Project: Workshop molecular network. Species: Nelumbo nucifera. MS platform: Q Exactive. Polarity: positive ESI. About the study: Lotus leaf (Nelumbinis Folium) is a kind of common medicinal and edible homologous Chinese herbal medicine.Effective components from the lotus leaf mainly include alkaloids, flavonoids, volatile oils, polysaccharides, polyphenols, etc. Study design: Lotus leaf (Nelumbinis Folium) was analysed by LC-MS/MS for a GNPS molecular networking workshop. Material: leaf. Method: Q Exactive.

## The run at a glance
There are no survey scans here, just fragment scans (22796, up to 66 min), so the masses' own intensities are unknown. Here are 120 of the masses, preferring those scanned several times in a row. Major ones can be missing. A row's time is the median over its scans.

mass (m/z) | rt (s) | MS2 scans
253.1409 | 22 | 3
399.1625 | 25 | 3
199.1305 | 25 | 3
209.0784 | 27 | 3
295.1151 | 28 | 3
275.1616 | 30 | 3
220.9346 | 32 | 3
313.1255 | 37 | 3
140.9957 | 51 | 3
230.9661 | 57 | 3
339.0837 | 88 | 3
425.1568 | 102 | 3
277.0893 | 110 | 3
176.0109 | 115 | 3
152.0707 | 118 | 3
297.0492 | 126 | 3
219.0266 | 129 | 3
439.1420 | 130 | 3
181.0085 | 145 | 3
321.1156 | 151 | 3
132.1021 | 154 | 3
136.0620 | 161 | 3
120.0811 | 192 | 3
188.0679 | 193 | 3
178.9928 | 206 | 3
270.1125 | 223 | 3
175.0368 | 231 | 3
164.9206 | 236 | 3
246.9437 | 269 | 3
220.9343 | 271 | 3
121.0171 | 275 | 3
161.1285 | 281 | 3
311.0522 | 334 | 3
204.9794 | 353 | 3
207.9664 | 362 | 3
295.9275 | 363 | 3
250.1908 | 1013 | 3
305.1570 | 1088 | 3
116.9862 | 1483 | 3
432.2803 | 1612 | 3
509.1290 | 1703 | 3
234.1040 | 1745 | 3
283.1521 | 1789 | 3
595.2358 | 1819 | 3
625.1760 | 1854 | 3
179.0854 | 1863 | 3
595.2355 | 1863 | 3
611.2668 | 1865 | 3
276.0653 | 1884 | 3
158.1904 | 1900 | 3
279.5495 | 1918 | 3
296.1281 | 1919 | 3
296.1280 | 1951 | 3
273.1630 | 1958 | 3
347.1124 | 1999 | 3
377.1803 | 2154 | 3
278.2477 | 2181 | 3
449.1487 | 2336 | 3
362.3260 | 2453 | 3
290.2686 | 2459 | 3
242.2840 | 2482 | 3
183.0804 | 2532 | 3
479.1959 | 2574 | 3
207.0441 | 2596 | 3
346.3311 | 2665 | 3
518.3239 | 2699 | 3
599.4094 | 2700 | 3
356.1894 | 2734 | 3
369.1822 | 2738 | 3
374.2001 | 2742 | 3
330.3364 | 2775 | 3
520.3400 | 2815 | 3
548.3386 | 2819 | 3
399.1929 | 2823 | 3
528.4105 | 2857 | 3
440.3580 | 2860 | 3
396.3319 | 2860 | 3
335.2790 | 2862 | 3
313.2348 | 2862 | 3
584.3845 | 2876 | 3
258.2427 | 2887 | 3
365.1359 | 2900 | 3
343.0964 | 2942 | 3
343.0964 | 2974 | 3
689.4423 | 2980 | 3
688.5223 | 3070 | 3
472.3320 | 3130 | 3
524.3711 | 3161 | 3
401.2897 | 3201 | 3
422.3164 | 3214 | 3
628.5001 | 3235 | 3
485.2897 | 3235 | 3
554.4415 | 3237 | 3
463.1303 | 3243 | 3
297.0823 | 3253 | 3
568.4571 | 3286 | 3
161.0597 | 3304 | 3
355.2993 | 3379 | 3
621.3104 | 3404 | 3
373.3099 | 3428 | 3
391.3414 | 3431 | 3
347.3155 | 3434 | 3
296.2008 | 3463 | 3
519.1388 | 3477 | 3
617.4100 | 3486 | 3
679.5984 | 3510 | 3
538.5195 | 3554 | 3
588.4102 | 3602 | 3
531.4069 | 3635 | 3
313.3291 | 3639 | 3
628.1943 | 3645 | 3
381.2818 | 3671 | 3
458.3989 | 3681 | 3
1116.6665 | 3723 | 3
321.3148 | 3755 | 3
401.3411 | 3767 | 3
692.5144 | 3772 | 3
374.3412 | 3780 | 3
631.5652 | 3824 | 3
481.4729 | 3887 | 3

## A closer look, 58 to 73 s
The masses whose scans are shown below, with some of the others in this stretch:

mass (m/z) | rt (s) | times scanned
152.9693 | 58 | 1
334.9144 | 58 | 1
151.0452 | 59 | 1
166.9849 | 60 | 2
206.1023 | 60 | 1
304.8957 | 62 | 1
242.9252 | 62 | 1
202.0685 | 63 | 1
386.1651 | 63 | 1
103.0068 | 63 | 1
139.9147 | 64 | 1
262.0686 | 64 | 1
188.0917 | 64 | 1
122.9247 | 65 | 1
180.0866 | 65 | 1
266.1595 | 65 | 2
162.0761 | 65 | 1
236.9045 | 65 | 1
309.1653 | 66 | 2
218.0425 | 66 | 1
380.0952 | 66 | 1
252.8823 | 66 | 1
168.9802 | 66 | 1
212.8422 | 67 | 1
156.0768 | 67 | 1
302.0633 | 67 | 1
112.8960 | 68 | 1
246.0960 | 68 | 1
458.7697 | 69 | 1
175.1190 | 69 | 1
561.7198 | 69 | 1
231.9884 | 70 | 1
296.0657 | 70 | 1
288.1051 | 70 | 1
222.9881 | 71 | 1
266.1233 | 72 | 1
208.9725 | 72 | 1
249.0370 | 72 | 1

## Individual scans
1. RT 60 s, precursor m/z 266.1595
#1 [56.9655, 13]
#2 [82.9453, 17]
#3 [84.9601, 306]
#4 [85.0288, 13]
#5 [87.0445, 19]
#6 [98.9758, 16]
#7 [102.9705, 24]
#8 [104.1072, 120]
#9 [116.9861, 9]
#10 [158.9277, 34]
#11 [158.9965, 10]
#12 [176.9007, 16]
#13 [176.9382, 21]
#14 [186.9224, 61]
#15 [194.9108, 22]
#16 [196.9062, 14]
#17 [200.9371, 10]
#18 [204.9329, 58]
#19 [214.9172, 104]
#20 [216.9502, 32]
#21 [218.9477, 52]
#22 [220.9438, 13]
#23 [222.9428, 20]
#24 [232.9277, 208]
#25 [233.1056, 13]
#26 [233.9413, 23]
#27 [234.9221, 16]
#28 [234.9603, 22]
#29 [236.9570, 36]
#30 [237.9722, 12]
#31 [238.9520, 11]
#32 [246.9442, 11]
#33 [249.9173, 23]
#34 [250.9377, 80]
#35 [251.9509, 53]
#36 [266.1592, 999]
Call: Losses from the precursor: C6H10O5 to 104.1072. By mass alone: 104.1072 C5H14NO+, 87.0445 C4H7O2+. Formula: undetermined. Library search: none.

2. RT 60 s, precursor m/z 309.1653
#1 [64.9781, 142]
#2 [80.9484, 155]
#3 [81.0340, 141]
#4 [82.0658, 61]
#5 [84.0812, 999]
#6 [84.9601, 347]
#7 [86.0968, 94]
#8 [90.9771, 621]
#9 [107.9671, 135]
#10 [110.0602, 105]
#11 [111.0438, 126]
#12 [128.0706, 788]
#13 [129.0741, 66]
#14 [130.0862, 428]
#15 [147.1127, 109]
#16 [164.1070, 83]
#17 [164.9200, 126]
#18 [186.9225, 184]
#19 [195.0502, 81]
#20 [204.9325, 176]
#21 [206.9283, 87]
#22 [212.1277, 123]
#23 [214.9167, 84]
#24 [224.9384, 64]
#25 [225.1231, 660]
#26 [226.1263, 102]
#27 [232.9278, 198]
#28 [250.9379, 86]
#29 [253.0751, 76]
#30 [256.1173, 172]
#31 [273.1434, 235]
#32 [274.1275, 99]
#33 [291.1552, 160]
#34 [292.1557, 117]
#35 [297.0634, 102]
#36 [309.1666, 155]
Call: Tentatively fructosyl-lysine, NC(CCCCNCC(=O)C(O)C(O)C(O)CO)C(=O)O (C12H24N2O7, [M+H]+). Likely class: Carboxylic acids and derivatives.
Ranked candidates for C12H24N2O7 [M+H]+:
  fructosyl-lysine, NC(CCCCNCC(=O)C(O)C(O)C(O)CO)C(=O)O, p=0.61
  NCCCCC(NCC1(O)OCC(O)C(O)C1O)C(=O)O, p=0.03
  NC(CCCCNCC1(O)OCC(O)C(O)C1O)C(=O)O, p=0.03
  other, p=0.33
Assigned peaks:
  m/z 81.0340 C5H5O+
  m/z 82.0658 C5H8N+
  m/z 84.0812 C5H10N+
  m/z 86.0968 C5H12N+
  m/z 110.0602 C6H8NO+
  m/z 111.0438 C6H7O2+
  m/z 128.0706 C6H10NO2+ (C6H15NO5 lost)
  m/z 130.0862 C6H12NO2+ (C6H13NO5 lost)
  m/z 147.1127 C6H15N2O2+ (C6H10O5 lost)
  m/z 164.1070 C10H14NO+
  m/z 195.0502 C6H11O7+ (C6H14N2 lost)
  m/z 212.1277 C11H18NO3+
  m/z 225.1231 C11H17N2O3+
  m/z 256.1173 C12H18NO5+ (2 H2O + NH3 lost)
  m/z 291.1552 C12H23N2O6+ (H2O lost)
  m/z 309.1666 precursor

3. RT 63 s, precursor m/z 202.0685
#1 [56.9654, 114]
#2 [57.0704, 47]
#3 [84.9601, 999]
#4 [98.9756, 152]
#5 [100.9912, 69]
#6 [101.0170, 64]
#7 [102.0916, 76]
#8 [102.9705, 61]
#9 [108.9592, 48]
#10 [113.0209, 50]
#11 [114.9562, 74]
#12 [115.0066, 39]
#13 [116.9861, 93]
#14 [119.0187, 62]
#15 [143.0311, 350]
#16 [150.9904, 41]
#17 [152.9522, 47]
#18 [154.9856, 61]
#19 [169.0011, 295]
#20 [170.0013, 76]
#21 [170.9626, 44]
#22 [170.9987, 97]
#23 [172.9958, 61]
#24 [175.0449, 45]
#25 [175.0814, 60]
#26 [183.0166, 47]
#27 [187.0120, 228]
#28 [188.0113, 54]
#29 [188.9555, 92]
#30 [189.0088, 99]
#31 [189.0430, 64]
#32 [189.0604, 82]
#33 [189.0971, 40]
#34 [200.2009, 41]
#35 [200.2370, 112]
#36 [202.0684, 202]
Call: Tentative composition C6H13NNaO5+. This spectrum alone may not be enough to confirm it. Some main peaks are unassigned, so the spectrum may be mixed.

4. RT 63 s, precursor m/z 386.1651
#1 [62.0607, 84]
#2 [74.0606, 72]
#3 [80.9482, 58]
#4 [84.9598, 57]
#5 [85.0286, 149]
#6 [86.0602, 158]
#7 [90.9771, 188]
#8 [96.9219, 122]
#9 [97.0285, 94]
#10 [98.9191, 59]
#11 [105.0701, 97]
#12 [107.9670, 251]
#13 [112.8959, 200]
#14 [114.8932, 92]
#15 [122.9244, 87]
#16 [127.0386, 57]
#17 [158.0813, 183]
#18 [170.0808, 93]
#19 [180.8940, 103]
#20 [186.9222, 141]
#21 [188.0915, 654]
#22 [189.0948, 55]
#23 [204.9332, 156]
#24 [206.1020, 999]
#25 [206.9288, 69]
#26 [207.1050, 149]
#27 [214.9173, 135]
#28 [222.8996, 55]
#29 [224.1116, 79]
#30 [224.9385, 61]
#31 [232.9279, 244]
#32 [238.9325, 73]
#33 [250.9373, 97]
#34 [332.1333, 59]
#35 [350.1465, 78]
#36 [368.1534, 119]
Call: C14H28NO11+; most likely C14H27NO11 as [M+H]+. No structure assigned.
Ranked candidates for C14H27NO11 [M+H]+:
  beta-Galp-(1->3)-GalNAc-OH, CC(=O)NC(CO)C(OC1OC(CO)C(O)C(O)C1O)C(O)C(O)CO, p=0.10
  beta-Glcp-(1->4)-GlcpOCH2CH2NH2, NCCOC1OC(CO)C(OC2OC(CO)C(O)C(O)C2O)C(O)C1O, p=0.04
  NCCOC1C(OCC2OC(O)C(O)C(O)C2O)OC(CO)C(O)C1O, p=0.04
  other, p=0.82
Assigned peaks:
  m/z 62.0607 C2H8NO+
  m/z 74.0606 C3H8NO+
  m/z 85.0286 C4H5O2+
  m/z 86.0602 C4H8NO+
  m/z 97.0285 C5H5O2+
  m/z 105.0701 C8H9+
  m/z 127.0386 C6H7O3+
  m/z 158.0813 C7H12NO3+
  m/z 170.0808 C8H12NO3+
  m/z 188.0915 C8H14NO4+ (C6H14O7 lost)
  m/z 206.1020 C8H16NO5+ (C6H12O6 lost)
  m/z 332.1333 C14H22NO8+ (3 H2O lost)

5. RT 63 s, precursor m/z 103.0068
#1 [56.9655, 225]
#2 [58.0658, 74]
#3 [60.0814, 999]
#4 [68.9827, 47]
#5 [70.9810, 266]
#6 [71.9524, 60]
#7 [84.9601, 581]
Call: Likely inorganic or metal-containing ion. A better scan would help confirm this.

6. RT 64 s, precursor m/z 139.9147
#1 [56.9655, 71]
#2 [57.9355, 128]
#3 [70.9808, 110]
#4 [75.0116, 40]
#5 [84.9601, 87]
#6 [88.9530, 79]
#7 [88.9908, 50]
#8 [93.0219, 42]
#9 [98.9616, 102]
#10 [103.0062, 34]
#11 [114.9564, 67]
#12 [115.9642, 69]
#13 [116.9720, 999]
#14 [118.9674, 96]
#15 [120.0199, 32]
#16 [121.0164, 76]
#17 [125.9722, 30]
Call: Likely inorganic or metal-containing ion.

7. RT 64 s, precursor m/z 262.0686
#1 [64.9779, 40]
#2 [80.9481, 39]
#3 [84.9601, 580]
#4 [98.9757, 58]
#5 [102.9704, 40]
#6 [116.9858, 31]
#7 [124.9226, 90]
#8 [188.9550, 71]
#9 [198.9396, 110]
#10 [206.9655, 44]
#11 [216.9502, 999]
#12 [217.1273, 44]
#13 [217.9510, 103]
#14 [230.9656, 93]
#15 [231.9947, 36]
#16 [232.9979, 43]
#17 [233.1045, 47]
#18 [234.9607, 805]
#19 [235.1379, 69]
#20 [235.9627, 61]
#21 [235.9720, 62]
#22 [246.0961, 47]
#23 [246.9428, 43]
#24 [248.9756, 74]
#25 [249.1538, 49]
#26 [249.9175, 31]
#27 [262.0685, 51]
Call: Tentative composition C8H17KNO6+. Another ion of the same compound would help confirm this. Some main peaks are unassigned, so the spectrum may be mixed.

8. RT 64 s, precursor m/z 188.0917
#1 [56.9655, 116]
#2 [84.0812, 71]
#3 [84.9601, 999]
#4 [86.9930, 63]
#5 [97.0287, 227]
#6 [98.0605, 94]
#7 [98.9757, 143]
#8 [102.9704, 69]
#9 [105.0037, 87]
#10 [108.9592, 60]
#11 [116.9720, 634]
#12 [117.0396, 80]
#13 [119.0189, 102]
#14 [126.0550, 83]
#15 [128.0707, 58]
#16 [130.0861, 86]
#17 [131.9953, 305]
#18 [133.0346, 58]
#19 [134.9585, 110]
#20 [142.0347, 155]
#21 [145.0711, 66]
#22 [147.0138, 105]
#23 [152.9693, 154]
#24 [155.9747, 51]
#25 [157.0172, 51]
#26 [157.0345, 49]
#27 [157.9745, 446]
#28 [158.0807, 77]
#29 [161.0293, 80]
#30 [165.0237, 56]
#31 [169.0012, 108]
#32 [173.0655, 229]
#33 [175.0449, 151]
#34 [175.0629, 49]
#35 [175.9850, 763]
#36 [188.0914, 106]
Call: Tentative composition C8H14NO4+. Some main peaks are unassigned, so the spectrum may be mixed.

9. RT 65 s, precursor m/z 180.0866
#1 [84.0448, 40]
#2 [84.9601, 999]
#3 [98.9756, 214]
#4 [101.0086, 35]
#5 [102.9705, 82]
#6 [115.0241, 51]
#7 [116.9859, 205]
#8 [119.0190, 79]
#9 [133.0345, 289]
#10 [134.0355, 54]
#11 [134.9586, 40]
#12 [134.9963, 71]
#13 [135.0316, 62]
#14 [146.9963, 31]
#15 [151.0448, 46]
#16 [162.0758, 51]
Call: Composition C6H14NO5+; not identified further. Another ion of the same compound would help confirm this. Some main peaks are unassigned, so the spectrum may be mixed.

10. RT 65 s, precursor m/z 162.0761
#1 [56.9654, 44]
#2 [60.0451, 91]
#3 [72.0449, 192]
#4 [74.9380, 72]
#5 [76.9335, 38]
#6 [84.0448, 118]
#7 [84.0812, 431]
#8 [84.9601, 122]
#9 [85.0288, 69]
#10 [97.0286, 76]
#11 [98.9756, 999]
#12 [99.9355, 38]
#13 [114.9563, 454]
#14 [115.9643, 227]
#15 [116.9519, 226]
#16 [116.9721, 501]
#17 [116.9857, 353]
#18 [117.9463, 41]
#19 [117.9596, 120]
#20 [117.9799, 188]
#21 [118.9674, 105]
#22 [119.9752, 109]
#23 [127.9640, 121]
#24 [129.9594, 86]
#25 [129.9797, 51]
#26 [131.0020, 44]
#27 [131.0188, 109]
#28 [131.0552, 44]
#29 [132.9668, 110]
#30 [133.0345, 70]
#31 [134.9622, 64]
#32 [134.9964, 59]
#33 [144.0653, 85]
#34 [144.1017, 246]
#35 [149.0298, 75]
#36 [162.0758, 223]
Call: Composition C6H12NO4+; not identified further. Some main peaks are unassigned, so the spectrum may be mixed.

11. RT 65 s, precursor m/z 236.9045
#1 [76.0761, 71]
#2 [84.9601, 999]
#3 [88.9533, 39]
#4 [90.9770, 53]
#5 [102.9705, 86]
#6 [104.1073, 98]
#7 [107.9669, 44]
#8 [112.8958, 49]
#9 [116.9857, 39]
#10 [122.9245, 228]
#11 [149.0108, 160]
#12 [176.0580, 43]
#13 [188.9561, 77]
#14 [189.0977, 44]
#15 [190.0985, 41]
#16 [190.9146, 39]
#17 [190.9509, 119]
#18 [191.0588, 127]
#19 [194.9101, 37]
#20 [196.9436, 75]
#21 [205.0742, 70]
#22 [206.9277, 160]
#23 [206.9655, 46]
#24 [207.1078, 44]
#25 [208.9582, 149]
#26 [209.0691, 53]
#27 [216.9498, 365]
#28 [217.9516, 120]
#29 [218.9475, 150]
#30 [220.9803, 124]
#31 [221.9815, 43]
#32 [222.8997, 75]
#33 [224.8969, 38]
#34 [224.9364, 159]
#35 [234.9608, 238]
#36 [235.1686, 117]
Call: Likely inorganic or metal-containing ion.

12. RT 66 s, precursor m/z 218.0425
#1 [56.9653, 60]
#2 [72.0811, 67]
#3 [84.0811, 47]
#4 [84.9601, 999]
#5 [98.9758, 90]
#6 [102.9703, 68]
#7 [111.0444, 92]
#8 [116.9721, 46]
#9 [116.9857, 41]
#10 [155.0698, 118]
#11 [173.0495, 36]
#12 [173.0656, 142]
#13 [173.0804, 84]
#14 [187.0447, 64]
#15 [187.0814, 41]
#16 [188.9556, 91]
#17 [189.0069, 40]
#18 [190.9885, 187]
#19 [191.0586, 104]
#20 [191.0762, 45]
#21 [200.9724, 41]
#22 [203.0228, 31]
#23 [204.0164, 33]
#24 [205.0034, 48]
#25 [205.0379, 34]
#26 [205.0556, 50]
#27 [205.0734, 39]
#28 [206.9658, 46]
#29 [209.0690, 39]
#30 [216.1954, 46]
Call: By mass alone: 111.0444 C6H7O2+. Formula: undetermined. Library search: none.

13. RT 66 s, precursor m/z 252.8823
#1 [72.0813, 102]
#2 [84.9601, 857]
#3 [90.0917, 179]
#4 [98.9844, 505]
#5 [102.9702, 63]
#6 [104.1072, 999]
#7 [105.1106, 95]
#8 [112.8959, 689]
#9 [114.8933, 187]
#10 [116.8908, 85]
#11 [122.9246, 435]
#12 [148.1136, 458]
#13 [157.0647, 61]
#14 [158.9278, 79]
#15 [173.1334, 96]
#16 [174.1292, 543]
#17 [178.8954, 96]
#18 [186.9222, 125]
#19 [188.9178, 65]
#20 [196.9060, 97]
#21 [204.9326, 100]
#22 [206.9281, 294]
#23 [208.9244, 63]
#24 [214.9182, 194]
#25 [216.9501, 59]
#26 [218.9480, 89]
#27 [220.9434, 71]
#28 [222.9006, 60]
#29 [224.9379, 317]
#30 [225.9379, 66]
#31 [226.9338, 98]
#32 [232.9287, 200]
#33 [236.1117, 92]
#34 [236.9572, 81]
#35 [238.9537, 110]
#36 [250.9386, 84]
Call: Likely inorganic or metal-containing ion.

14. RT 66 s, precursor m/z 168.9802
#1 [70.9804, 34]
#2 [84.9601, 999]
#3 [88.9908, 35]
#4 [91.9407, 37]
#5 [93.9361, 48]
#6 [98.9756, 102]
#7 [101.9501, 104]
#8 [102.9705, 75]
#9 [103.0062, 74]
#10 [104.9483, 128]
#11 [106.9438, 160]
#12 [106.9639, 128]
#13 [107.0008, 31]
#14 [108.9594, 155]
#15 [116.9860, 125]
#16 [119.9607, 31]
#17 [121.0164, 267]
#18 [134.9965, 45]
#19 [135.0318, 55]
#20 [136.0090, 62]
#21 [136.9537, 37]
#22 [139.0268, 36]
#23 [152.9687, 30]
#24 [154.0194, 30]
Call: Likely inorganic or metal-containing ion.

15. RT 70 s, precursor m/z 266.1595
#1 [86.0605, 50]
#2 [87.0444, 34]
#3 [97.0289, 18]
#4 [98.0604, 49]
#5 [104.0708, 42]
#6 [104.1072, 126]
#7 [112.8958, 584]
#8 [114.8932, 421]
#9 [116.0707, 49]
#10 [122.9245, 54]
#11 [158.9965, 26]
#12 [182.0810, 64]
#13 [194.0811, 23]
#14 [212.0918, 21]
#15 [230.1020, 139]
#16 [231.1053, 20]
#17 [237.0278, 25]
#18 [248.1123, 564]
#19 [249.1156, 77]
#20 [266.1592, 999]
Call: Tentative composition C11H24NO6+. This spectrum alone may not be enough to confirm it. Some main peaks are unassigned, so the spectrum may be mixed.

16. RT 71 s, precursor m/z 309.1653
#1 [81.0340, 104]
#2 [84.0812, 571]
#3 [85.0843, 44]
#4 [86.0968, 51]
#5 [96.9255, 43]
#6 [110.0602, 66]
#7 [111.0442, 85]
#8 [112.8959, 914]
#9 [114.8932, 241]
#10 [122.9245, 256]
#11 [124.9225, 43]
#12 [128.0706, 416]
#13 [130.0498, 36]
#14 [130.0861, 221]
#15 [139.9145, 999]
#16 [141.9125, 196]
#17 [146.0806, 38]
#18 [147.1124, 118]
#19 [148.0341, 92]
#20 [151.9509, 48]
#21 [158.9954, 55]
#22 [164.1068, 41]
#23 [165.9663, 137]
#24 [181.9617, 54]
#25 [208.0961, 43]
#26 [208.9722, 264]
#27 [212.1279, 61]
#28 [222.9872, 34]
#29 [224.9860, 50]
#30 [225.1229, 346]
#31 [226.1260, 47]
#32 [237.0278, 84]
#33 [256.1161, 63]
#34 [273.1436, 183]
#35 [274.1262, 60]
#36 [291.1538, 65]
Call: Tentative composition C12H25N2O7+. Some main peaks are unassigned, so the spectrum may be mixed.

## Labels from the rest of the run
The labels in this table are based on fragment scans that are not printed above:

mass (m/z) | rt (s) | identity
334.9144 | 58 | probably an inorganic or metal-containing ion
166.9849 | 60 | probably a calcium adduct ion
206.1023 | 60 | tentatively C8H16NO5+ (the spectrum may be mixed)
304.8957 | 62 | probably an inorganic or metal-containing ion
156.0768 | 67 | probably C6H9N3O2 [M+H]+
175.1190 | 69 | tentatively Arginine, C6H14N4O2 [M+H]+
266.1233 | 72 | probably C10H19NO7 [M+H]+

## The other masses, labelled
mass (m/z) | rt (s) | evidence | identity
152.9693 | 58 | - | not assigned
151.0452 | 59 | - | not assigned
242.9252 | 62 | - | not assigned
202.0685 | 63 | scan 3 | tentatively C6H13NNaO5+ (the spectrum may be mixed)
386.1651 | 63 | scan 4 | probably C14H27NO11 [M+H]+
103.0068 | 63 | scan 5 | probably an inorganic or metal-containing ion
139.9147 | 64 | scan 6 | probably an inorganic or metal-containing ion
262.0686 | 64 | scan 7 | tentatively C8H17KNO6+ (the spectrum may be mixed)
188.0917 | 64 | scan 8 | tentatively C8H14NO4+ (the spectrum may be mixed)
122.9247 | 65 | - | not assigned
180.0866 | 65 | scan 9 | probably C6H14NO5+ (the spectrum may be mixed)
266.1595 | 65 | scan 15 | tentatively C11H24NO6+ (the spectrum may be mixed)
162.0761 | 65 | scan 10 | probably C6H12NO4+ (the spectrum may be mixed)
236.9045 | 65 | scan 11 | probably an inorganic or metal-containing ion
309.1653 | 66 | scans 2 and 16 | tentatively fructosyl-lysine, C12H24N2O7 [M+H]+
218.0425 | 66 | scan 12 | not assigned
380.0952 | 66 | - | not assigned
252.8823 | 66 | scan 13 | probably an inorganic or metal-containing ion
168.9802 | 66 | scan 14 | probably an inorganic or metal-containing ion
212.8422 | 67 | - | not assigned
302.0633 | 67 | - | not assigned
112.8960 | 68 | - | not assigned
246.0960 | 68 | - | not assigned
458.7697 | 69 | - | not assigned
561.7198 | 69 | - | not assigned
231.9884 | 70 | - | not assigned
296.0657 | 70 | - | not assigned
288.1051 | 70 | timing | probably [M+Na]+ of the molecule that gives 266.1233 (C10H19NO7)
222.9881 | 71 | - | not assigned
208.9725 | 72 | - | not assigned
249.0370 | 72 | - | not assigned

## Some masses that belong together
- At 72 s, 2 masses probably come from one molecule, C10H19NO7: 266.1233 [M+H]+ and 288.1051 [M+Na]+.